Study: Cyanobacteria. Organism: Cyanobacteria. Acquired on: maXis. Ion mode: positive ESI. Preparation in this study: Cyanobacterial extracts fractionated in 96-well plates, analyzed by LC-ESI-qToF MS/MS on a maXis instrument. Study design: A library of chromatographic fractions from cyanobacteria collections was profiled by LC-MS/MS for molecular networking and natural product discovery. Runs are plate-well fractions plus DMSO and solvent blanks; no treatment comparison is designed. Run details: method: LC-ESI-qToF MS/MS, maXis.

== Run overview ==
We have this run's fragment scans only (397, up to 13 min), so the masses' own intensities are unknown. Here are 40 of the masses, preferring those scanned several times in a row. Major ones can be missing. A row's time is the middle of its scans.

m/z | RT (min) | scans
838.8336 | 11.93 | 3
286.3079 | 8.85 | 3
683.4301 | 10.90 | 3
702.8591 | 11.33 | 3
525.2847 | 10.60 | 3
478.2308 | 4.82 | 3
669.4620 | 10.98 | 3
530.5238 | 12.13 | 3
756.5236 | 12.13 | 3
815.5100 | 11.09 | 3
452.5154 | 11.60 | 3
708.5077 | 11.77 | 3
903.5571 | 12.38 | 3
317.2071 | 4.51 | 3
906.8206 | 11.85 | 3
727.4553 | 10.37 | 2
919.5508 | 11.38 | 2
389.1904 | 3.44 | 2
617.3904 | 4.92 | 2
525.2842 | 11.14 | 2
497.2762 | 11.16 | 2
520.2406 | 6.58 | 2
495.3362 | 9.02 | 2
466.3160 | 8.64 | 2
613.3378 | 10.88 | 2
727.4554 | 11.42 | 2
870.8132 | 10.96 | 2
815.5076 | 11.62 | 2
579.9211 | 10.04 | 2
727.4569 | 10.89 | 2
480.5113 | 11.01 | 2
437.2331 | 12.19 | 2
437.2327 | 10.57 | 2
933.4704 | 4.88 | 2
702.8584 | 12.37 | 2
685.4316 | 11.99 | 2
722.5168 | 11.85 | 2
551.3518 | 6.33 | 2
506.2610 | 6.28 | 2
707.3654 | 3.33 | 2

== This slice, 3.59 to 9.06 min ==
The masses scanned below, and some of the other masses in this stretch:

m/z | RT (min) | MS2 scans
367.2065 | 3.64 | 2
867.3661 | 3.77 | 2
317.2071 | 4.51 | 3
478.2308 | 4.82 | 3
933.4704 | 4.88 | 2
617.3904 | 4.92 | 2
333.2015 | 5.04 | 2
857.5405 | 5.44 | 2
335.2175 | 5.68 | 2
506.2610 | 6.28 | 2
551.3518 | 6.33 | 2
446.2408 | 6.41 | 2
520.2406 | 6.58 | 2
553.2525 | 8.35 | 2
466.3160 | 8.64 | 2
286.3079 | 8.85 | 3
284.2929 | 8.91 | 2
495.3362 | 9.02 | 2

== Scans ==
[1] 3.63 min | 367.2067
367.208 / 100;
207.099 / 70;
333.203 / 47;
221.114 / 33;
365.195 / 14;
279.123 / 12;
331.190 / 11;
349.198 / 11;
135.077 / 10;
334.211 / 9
Tentative composition C18H32NaO6+. This scan alone may not settle the call.
Peak formulas, by exact mass: 135.077 = C7H12NaO+; 207.099 = C10H16NaO3+; 221.114 = C11H18NaO3+; 279.123 = C13H20NaO5+ (loss of C5H12O); 349.198 = C18H30NaO5+ (loss of H2O); 367.208 = C18H32NaO6+ (precursor)

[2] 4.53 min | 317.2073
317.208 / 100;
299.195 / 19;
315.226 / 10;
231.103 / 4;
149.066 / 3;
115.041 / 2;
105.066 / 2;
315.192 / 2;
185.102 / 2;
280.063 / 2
Tentative composition C18H30NaO3+. Another ion of the same compound would help confirm this.

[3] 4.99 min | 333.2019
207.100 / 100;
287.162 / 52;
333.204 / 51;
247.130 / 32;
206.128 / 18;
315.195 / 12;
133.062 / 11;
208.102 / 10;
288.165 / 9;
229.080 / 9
Likely formula C18H30O4 ([M+Na]+, ion C18H30NaO4+). This scan alone may not settle the call.
Peak formulas, by exact mass: 133.062 = C7H10NaO+; 287.162 = C16H24NaO3+ (loss of C2H6O); 315.195 = C18H28NaO3+ (loss of H2O); 333.204 = C18H30NaO4+ (precursor)

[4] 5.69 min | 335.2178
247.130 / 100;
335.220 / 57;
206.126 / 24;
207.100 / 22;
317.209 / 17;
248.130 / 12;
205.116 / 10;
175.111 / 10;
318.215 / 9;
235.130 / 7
Likely formula C18H32O4 ([M+Na]+, ion C18H32NaO4+). This scan alone may not settle the call.
Peak formulas, by exact mass: 175.111 = C12H15O+; 207.100 = C10H16NaO3+; 235.130 = C12H20NaO3+; 247.130 = C13H20NaO3+ (loss of C5H12O); 317.209 = C18H30NaO3+ (loss of H2O); 335.220 = C18H32NaO4+ (precursor)

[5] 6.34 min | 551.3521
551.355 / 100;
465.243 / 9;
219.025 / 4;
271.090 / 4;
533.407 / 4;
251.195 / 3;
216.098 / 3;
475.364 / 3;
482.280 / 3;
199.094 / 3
Tentative composition C29H52NaO8+. Another ion of the same compound would help confirm this.

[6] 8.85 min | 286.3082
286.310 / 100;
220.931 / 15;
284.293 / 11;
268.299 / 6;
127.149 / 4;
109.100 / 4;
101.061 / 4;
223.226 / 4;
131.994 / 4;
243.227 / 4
Tentative composition C18H40NO+. This scan alone may not settle the call.

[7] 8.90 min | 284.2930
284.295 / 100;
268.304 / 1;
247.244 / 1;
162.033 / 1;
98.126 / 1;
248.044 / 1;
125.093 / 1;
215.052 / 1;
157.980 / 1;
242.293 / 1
Tentative composition C18H38NO+. This scan alone may not settle the call.

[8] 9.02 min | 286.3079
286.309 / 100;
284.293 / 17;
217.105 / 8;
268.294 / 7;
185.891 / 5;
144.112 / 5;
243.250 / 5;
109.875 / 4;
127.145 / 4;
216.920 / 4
Composition C18H40NO+; not identified further. This scan alone may not settle the call.

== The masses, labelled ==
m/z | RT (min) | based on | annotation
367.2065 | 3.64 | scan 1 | tentatively C18H32NaO6+
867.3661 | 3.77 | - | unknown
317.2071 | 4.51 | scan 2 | tentatively C18H30NaO3+
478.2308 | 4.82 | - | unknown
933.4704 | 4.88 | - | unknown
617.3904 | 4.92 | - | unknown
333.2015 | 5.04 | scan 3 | probably C18H30O4 [M+Na]+
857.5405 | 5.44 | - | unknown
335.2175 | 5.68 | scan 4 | probably C18H32O4 [M+Na]+
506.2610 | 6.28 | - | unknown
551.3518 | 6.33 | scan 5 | tentatively C29H52NaO8+
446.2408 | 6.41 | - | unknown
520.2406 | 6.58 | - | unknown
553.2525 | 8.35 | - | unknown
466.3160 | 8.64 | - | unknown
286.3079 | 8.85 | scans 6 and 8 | tentatively C18H40NO+
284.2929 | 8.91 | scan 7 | tentatively C18H38NO+
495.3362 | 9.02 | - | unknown